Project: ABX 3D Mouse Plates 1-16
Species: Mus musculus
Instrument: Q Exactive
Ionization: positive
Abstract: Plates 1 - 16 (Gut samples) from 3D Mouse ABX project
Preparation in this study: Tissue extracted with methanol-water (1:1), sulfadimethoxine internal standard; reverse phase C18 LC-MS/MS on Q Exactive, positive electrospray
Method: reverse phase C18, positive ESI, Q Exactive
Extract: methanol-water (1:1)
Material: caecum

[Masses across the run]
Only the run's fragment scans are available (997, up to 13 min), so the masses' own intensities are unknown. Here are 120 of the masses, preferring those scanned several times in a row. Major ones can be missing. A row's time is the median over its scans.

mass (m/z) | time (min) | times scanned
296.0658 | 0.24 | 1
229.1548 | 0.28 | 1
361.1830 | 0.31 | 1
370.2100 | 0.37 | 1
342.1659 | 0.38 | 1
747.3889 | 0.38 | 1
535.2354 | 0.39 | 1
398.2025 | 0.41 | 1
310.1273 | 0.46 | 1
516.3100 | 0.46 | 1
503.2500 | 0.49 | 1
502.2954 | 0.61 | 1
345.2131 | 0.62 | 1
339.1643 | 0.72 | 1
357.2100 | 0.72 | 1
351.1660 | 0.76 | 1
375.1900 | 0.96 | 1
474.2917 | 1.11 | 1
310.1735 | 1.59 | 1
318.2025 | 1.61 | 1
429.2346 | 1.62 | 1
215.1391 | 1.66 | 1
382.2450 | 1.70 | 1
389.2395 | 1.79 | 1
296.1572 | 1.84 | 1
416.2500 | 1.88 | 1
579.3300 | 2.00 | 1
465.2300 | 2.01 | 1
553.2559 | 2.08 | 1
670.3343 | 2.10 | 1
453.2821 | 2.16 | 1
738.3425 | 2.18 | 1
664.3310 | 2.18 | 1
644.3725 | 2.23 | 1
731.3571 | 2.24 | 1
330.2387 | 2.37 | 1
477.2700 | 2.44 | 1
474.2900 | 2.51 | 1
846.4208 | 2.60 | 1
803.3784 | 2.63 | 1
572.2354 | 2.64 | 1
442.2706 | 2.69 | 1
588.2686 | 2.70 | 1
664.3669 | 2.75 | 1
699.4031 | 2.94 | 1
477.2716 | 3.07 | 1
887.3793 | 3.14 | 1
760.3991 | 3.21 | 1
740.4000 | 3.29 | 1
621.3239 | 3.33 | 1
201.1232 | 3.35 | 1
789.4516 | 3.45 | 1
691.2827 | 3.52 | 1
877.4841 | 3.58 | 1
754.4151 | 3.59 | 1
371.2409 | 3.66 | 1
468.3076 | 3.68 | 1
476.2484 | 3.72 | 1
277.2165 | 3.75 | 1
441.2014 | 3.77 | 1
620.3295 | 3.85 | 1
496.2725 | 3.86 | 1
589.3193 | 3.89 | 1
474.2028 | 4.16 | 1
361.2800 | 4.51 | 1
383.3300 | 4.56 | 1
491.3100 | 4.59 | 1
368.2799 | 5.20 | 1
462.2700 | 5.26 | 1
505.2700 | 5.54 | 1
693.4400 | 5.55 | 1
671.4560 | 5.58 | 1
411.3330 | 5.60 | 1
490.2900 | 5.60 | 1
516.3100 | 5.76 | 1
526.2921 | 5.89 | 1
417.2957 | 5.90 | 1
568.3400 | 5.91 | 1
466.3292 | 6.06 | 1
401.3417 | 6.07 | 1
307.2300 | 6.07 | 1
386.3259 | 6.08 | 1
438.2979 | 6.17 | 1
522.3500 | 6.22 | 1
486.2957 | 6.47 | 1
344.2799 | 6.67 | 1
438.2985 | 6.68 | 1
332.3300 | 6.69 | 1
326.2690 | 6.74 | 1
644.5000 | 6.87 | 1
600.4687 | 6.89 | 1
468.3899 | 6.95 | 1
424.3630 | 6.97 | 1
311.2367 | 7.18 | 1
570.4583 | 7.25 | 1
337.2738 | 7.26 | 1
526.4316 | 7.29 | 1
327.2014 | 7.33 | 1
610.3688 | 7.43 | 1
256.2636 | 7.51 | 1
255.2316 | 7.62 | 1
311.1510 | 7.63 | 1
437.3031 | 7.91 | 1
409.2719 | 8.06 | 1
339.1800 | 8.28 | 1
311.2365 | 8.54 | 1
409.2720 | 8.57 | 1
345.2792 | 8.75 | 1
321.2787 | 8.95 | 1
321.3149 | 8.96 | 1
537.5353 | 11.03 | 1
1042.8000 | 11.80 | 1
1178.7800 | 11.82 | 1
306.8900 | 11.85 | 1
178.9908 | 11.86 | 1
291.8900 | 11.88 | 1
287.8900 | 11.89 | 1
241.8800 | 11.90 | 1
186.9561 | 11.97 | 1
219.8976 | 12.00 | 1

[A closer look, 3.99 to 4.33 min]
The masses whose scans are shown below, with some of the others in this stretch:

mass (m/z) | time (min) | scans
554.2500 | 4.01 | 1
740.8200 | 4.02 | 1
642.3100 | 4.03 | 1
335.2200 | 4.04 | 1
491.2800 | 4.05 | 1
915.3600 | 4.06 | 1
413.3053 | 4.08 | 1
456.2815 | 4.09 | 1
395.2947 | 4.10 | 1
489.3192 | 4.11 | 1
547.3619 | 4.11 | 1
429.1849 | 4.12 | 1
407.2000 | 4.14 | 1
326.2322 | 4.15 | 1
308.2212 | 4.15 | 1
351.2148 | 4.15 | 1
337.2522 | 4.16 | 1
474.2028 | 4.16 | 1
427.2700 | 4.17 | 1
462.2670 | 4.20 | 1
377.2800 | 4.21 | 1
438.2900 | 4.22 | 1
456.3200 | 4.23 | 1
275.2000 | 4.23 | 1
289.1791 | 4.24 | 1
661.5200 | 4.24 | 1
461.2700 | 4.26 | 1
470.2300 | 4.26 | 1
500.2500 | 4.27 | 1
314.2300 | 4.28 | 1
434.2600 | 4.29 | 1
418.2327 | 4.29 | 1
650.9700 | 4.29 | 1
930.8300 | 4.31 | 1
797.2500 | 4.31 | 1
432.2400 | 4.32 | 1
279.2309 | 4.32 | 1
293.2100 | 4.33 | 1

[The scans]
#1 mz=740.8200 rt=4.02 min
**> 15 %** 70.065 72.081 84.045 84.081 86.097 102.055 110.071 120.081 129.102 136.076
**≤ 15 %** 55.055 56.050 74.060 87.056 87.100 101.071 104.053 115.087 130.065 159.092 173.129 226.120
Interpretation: Fragments with one fitting formula: 159.092 C10H11N2+, 136.076 C8H10NO+, 130.065 C9H8N+, 120.081 C8H10N+, 110.071 C5H8N3+, 102.055 C4H8NO2+, 101.071 C4H9N2O+, 87.056 C3H7N2O+, 86.097 C5H12N+, 84.081 C5H10N+, 84.045 C4H6NO+, 74.060 C3H8NO+, 72.081 C4H10N+, 70.065 C4H8N+, 56.050 C3H6N+, 55.055 C4H7+.

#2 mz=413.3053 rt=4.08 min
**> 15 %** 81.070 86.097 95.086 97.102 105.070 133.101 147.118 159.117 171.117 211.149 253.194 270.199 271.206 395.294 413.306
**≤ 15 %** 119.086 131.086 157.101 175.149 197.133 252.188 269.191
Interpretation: Precursor ion composition C27H41O3+; no structure assigned.
Peak formulas, by exact mass: 81.070: C6H9+; 95.086: C7H11+; 97.102: C7H13+; 105.070: C8H9+; 119.086: C9H11+; 131.086: C10H11+; 133.101: C10H13+; 147.118: C11H15+; 157.101: C12H13+; 159.117: C12H15+; 171.117: C13H15+; 175.149: C13H19+; 197.133: C15H17+; 211.149: C16H19+; 252.188: C19H24+•; 253.194: C19H25+ loss of C8H16O3; 269.191: C19H25O+ loss of C8H16O2; 270.199: C19H26O+•; 271.206: C19H27O+ loss of C8H14O2; 395.294: C27H39O2+ loss of H2O; 413.306: C27H41O3+ precursor

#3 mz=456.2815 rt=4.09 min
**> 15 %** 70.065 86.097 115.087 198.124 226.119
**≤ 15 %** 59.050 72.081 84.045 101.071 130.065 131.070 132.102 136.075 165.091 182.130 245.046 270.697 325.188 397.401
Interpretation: Tentative composition C20H42NO10+. A better scan would help confirm this.
Peak formulas, by exact mass: 59.050: C3H7O+; 131.070: C6H11O3+; 165.091: C10H13O2+; 325.188: C17H27NO5+•

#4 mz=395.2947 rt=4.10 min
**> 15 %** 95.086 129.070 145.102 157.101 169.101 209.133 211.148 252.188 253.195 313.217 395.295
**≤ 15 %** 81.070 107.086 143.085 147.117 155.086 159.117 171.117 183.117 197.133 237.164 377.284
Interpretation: Ion formula C27H39O2+; adduct and structure open. Likely class: Steroids and steroid derivatives.
Peak formulas, by exact mass: 81.070: C6H9+; 95.086: C7H11+; 107.086: C8H11+; 129.070: C10H9+; 143.085: C11H11+; 145.102: C11H13+; 147.117: C11H15+; 155.086: C12H11+; 157.101: C12H13+; 159.117: C12H15+; 169.101: C13H13+; 171.117: C13H15+; 183.117: C14H15+; 197.133: C15H17+ loss of C12H22O2; 209.133: C16H17+ loss of C11H22O2; 211.148: C16H19+ loss of C11H20O2; 237.164: C18H21+ loss of C9H18O2; 252.188: C19H24+•; 253.195: C19H25+ loss of C8H14O2; 313.217: C21H29O2+ loss of C6H10; 377.284: C27H37O+ loss of H2O; 395.295: C27H39O2+ precursor

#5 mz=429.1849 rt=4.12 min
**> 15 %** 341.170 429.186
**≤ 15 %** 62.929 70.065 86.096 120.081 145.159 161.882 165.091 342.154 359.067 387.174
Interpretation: Likely formula C18H34N2O4S2 ([M+Na]+, ion C18H34N2NaO4S2+). Likely class: Carboxylic acids and derivatives. This ion alone may not settle the call.
Peak formulas, by exact mass: 70.065: C4H8N+; 86.096: C5H12N+; 120.081: C8H10N+; 145.159: C9H21O+; 165.091: C10H13O2+; 341.170: C15H30N2NaOS2+ loss of C3H4O3; 342.154: C15H29NNaO2S2+ loss of C3H5NO2; 387.174: C16H32N2NaO3S2+ loss of C2H2O; 429.186: C18H34N2NaO4S2+ precursor

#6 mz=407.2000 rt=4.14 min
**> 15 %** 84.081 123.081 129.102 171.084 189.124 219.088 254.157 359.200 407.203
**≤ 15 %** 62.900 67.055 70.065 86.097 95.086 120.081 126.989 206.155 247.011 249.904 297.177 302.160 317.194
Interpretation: Fragments with one fitting formula: 123.081 C8H11O+, 120.081 C8H10N+, 95.086 C7H11+, 86.097 C5H12N+, 84.081 C5H10N+, 70.065 C4H8N+.

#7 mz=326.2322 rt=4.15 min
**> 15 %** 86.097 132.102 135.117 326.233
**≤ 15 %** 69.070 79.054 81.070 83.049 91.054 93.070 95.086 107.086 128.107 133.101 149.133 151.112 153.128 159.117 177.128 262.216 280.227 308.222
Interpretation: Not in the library, but it fragments like JA-L-Ile (CCC=CCC1C(=O)CCC1CC(=O)NC(C(=O)O)C(C)CC) offset by +2.0157 = +H2. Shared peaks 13, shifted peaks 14. Ion C18H32NO4+, neutral C18H31NO4. The link is tentative.
Peak formulas, by exact mass: 69.070: C5H9+; 79.054: C6H7+; 81.070: C6H9+; 83.049: C5H7O+; 86.097: C5H12N+; 91.054: C7H7+; 93.070: C7H9+; 95.086: C7H11+; 107.086: C8H11+; 128.107: C7H14NO+ loss of C11H18O3; 132.102: C6H14NO2+ loss of C12H18O2; 133.101: C10H13+ loss of C8H19NO4; 135.117: C10H15+ loss of C8H17NO4; 149.133: C11H17+ loss of C7H15NO4; 151.112: C10H15O+ loss of C8H17NO3; 153.128: C10H17O+ loss of C8H15NO3; 177.128: C12H17O+ loss of C6H15NO3; 262.216: C17H28NO+ loss of CH2O2 + H2O; 280.227: C17H30NO2+ loss of CH2O2; 308.222: C18H30NO3+ loss of H2O; 326.233: C18H32NO4+ precursor

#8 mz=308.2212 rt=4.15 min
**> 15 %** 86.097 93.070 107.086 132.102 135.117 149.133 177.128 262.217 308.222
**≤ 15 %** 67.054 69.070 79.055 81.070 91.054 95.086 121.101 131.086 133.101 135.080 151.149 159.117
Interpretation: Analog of FA 10:2 amide of leucine; mass difference +26.0157, +C2H2. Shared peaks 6, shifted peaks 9. So [M+H]+ of C18H29NO3. Likely change: C2H2 more (two carbons and a double bond). The formula is firmer than the structure.
Peak formulas, by exact mass: 67.054: C5H7+; 69.070: C5H9+; 79.055: C6H7+; 81.070: C6H9+; 86.097: C5H12N+; 91.054: C7H7+; 93.070: C7H9+; 95.086: C7H11+; 107.086: C8H11+; 121.101: C9H13+ loss of C9H17NO3; 131.086: C10H11+ loss of C8H19NO3; 132.102: C6H14NO2+ loss of C12H16O; 133.101: C10H13+ loss of C8H17NO3; 135.117: C10H15+ loss of C8H15NO3; 149.133: C11H17+ loss of C7H13NO3; 159.117: C12H15+ loss of C6H15NO3; 177.128: C12H17O+ loss of C6H13NO2; 262.217: C17H28NO+ loss of CH2O2; 308.222: C18H30NO3+ precursor

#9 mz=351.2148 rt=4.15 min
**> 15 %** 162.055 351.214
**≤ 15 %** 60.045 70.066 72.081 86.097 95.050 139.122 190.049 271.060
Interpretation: Fragments with one fitting formula: 95.050 C6H7O+, 86.097 C5H12N+, 72.081 C4H10N+, 70.066 C4H8N+, 60.045 C2H6NO+.

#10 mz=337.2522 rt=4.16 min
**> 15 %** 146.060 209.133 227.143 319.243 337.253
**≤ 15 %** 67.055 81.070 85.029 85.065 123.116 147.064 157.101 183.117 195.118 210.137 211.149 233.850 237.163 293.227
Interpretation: Tentative composition C24H33O+.
Peak formulas, by exact mass: 67.055: C5H7+; 85.065: C5H9O+; 183.117: C14H15+ loss of C10H18O; 209.133: C16H17+ loss of C8H16O; 227.143: C16H19O+ loss of C8H14; 293.227: C22H29+ loss of C2H4O; 319.243: C24H31+ loss of H2O; 337.253: C24H33O+ precursor

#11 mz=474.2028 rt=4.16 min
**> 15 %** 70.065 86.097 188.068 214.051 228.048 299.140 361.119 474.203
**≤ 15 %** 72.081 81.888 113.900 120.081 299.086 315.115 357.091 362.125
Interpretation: Fragments with one fitting formula: 120.081 C8H10N+, 86.097 C5H12N+, 72.081 C4H10N+, 70.065 C4H8N+.

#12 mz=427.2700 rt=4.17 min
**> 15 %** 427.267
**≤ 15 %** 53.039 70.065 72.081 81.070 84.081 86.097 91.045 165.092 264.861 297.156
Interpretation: Fragments with one fitting formula: 165.092 C10H13O2+, 86.097 C5H12N+, 84.081 C5H10N+, 81.070 C6H9+, 72.081 C4H10N+, 70.065 C4H8N+, 53.039 C4H5+. Tentative formulas, best first: C24H35N4O3+ 0.46.

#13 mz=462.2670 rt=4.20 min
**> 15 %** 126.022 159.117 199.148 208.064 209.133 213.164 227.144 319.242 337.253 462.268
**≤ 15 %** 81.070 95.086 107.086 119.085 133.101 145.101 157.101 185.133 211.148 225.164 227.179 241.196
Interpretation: Tentative composition C26H40NO4S+.
Peak formulas, by exact mass: 81.070: C6H9+; 95.086: C7H11+; 107.086: C8H11+; 119.085: C9H11+; 126.022: C2H8NO3S+; 133.101: C10H13+; 145.101: C11H13+; 157.101: C12H13+; 159.117: C12H15+; 185.133: C14H17+; 199.148: C15H19+; 208.064: C7H14NO4S+; 209.133: C16H17+; 211.148: C16H19+; 213.164: C16H21+; 225.164: C17H21+; 227.144: C16H19O+; 227.179: C17H23+; 241.196: C18H25+; 319.242: C24H31+; 337.253: C24H33O+ loss of C2H7NO3S; 462.268: C26H40NO4S+ precursor

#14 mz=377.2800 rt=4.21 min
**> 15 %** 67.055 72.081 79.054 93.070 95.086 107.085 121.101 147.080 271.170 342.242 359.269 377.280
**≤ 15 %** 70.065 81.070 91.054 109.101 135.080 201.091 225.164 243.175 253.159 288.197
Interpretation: Likely formula C22H36N2O3 ([M+H]+, ion C22H37N2O3+).
Peak formulas, by exact mass: 67.055: C5H7+; 70.065: C4H8N+; 72.081: C4H10N+; 79.054: C6H7+; 81.070: C6H9+; 91.054: C7H7+; 93.070: C7H9+; 95.086: C7H11+; 107.085: C8H11+; 109.101: C8H13+; 121.101: C9H13+; 135.080: C9H11O+; 147.080: C10H11O+; 201.091: C13H13O2+; 243.175: C17H23O+ loss of C5H14N2O2; 288.197: C18H26NO2+ loss of C4H11NO; 342.242: C22H32NO2+ loss of H2O + NH3; 359.269: C22H35N2O2+ loss of H2O; 377.280: C22H37N2O3+ precursor

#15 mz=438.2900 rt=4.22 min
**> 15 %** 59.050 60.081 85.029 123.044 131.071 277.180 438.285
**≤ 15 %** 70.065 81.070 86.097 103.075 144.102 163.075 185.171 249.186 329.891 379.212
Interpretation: Fragments with one fitting formula: 131.071 C6H11O3+, 123.044 C7H7O2+, 85.029 C4H5O2+, 60.081 C3H10N+, 59.050 C3H7O+.

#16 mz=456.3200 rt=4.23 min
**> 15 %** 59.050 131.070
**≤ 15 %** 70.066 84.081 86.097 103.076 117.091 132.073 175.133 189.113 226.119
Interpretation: Fragments with one fitting formula: 131.070 C6H11O3+, 103.076 C5H11O2+, 86.097 C5H12N+, 70.066 C4H8N+, 59.050 C3H7O+.

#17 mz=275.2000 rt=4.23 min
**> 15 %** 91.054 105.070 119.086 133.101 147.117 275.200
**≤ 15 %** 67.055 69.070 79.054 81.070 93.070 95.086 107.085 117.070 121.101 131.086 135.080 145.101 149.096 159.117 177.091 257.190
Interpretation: Ion formula C18H27O2+; adduct and structure open. Likely class: Fatty Acyls.
Peak formulas, by exact mass: 67.055: C5H7+; 69.070: C5H9+; 79.054: C6H7+ loss of C12H20O2; 81.070: C6H9+ loss of C12H18O2; 91.054: C7H7+ loss of C11H20O2; 93.070: C7H9+ loss of C11H18O2; 95.086: C7H11+ loss of C11H16O2; 105.070: C8H9+ loss of C10H18O2; 107.085: C8H11+ loss of C10H16O2; 117.070: C9H9+ loss of C9H18O2; 119.086: C9H11+ loss of C9H16O2; 121.101: C9H13+ loss of C9H14O2; 131.086: C10H11+ loss of C8H16O2; 133.101: C10H13+ loss of C8H14O2; 135.080: C9H11O+ loss of C9H16O; 145.101: C11H13+ loss of C7H14O2; 147.117: C11H15+ loss of C7H12O2; 149.096: C10H13O+ loss of C8H14O; 159.117: C12H15+ loss of C6H12O2; 177.091: C11H13O2+ loss of C7H14; 257.190: C18H25O+ loss of H2O; 275.200: C18H27O2+ precursor

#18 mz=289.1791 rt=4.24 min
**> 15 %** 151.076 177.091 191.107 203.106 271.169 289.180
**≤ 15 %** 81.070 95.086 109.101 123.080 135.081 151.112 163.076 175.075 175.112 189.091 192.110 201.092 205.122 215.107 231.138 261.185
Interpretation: Ion formula C18H25O3+; adduct and structure open.
Peak formulas, by exact mass: 81.070: C6H9+; 95.086: C7H11+ loss of C11H14O3; 109.101: C8H13+ loss of C10H12O3; 123.080: C8H11O+ loss of C10H14O2; 135.081: C9H11O+ loss of C9H14O2; 151.076: C9H11O2+ loss of C9H14O; 163.076: C10H11O2+ loss of C8H14O; 175.075: C11H11O2+ loss of C7H14O; 175.112: C12H15O+ loss of C6H10O2; 177.091: C11H13O2+ loss of C7H12O; 189.091: C12H13O2+ loss of C6H12O; 191.107: C12H15O2+ loss of C6H10O; 203.106: C13H15O2+ loss of C5H10O; 205.122: C13H17O2+ loss of C5H8O; 215.107: C14H15O2+ loss of C4H10O; 261.185: C17H25O2+ loss of CO; 271.169: C18H23O2+ loss of H2O; 289.180: C18H25O3+ precursor

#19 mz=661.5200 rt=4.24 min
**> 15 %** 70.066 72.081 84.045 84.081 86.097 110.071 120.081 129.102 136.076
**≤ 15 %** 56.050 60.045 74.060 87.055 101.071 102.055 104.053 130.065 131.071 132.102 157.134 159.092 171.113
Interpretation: Fragments with one fitting formula: 159.092 C10H11N2+, 136.076 C8H10NO+, 132.102 C6H14NO2+, 120.081 C8H10N+, 110.071 C5H8N3+, 102.055 C4H8NO2+, 87.055 C3H7N2O+, 86.097 C5H12N+, 84.081 C5H10N+, 84.045 C4H6NO+, 72.081 C4H10N+, 70.066 C4H8N+, 56.050 C3H6N+.

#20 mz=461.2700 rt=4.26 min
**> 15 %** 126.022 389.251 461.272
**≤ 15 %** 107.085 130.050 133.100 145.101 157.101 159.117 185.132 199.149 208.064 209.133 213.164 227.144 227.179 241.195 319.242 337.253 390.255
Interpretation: Tentative composition C21H42NaO9+. A better scan would help confirm this.
Candidates for C21H42O9 [M+Na]+, with the chance of each: CC(O)COC(C)COC(C)COC(C)COC(C)COC(C)COCCC(=O)O 15%; CC(O)COC(C)COC(C)COC(C)COC(C)COC(C)COC(C)C(=O)O (in silico) 7%; other 78%
Peak formulas, by exact mass: 199.149: C15H19+; 209.133: C16H17+; 227.144: C16H19O+; 389.251: C18H38NaO7+ loss of C3H4O2; 461.272: C21H42NaO9+ precursor

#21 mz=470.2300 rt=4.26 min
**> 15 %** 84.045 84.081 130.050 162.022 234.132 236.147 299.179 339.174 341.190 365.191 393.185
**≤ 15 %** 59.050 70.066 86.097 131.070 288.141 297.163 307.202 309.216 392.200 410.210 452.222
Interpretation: Tentative composition C22H36N3O6S+.
Peak formulas, by exact mass: 59.050: C3H7O+; 70.066: C4H8N+; 84.045: C4H6NO+; 84.081: C5H10N+; 86.097: C5H12N+; 130.050: C5H8NO3+; 131.070: C6H11O3+; 162.022: C5H8NO3S+; 234.132: C14H20NS+; 236.147: C14H22NS+; 297.163: C15H25N2O2S+ loss of C7H11NO4; 299.179: C15H27N2O2S+ loss of C7H9NO4; 307.202: C17H27N2O3+ loss of C5H9NO3S; 309.216: C17H29N2O3+ loss of C5H7NO3S; 339.174: C17H27N2O3S+ loss of C5H9NO3; 341.190: C17H29N2O3S+ loss of C5H7NO3; 365.191: C19H29N2O3S+ loss of C3H7NO3; 392.200: C20H30N3O3S+ loss of C2H6O3; 393.185: C20H29N2O4S+ loss of C2H7NO2; 410.210: C20H32N3O4S+ loss of C2H4O2; 452.222: C22H34N3O5S+ loss of H2O

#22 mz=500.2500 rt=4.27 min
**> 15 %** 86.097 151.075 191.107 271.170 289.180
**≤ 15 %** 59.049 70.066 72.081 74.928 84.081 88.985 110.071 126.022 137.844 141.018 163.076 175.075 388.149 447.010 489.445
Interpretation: Ion formula C24H38NO10+; adduct and structure open.
Peak formulas, by exact mass: 59.049: C3H7O+; 141.018: C6H5O4+; 151.075: C9H11O2+; 163.076: C10H11O2+; 175.075: C11H11O2+; 191.107: C12H15O2+; 271.170: C18H23O2+; 289.180: C18H25O3+

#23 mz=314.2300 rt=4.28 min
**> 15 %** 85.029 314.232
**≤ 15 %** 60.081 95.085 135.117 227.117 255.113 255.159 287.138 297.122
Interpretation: Fragments with one fitting formula: 85.029 C4H5O2+, 60.081 C3H10N+. Tentative formulas, best first: C15H33NNaO4+ 0.09.

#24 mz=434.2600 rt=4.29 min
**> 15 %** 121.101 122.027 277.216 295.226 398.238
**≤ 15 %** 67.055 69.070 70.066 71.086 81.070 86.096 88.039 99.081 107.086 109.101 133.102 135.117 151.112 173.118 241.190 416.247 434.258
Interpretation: Neutral losses: 2 H2O to 398.238. Fragments with one fitting formula: 173.118 C9H17O3+, 151.112 C10H15O+, 135.117 C10H15+, 121.101 C9H13+, 109.101 C8H13+, 107.086 C8H11+, 99.081 C6H11O+, 88.039 C3H6NO2+, 86.096 C5H12N+, 81.070 C6H9+, 71.086 C5H11+, 70.066 C4H8N+, 69.070 C5H9+, 67.055 C5H7+.

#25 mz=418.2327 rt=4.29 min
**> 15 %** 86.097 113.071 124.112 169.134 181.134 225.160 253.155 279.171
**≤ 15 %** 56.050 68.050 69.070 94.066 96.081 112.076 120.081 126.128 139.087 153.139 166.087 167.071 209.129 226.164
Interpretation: Fragments with one fitting formula: 169.134 C9H17N2O+, 167.071 C9H11O3+, 153.139 C9H17N2+, 124.112 C8H14N+, 113.071 C5H9N2O+, 112.076 C6H10NO+, 96.081 C6H10N+, 86.097 C5H12N+, 68.050 C4H6N+. Tentative formulas, best first: C22H32N3O5+ 0.14.

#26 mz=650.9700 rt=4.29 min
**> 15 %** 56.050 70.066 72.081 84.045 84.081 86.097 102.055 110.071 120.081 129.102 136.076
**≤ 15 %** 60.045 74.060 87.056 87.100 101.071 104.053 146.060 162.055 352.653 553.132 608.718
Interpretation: Fragments with one fitting formula: 136.076 C8H10NO+, 120.081 C8H10N+, 110.071 C5H8N3+, 102.055 C4H8NO2+, 101.071 C4H9N2O+, 87.056 C3H7N2O+, 86.097 C5H12N+, 84.081 C5H10N+, 84.045 C4H6NO+, 74.060 C3H8NO+, 72.081 C4H10N+, 70.066 C4H8N+, 56.050 C3H6N+.

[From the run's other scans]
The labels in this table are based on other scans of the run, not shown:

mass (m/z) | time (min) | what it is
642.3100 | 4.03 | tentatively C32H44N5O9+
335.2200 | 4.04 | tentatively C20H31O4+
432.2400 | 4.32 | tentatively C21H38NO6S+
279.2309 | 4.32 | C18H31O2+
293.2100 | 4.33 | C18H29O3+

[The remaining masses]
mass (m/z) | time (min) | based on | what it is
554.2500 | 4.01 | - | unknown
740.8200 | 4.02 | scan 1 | unknown
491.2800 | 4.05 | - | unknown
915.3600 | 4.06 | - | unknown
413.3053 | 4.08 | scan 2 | C27H41O3+
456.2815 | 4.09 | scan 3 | tentatively C20H42NO10+
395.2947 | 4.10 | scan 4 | C27H39O2+
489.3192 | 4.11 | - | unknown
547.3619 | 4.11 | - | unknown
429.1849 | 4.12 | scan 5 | probably C18H34N2O4S2 [M+Na]+
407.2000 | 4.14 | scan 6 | unknown
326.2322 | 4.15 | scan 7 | C18H32NO4+
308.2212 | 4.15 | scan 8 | probably C18H29NO3 [M+H]+
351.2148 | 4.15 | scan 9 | unknown
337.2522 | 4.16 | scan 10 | tentatively C24H33O+
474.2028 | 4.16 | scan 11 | unknown
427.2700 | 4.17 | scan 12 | unknown
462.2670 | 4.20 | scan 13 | tentatively C26H40NO4S+
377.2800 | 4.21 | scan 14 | probably C22H36N2O3 [M+H]+
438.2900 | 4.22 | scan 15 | unknown
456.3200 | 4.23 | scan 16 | unknown
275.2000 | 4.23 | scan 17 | C18H27O2+
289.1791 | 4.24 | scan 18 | C18H25O3+
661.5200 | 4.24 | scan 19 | unknown
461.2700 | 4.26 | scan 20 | tentatively C21H42NaO9+
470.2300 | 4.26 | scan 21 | tentatively C22H36N3O6S+
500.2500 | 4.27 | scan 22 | C24H38NO10+
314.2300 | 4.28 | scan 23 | unknown
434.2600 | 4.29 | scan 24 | unknown
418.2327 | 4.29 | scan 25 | unknown
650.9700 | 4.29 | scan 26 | unknown
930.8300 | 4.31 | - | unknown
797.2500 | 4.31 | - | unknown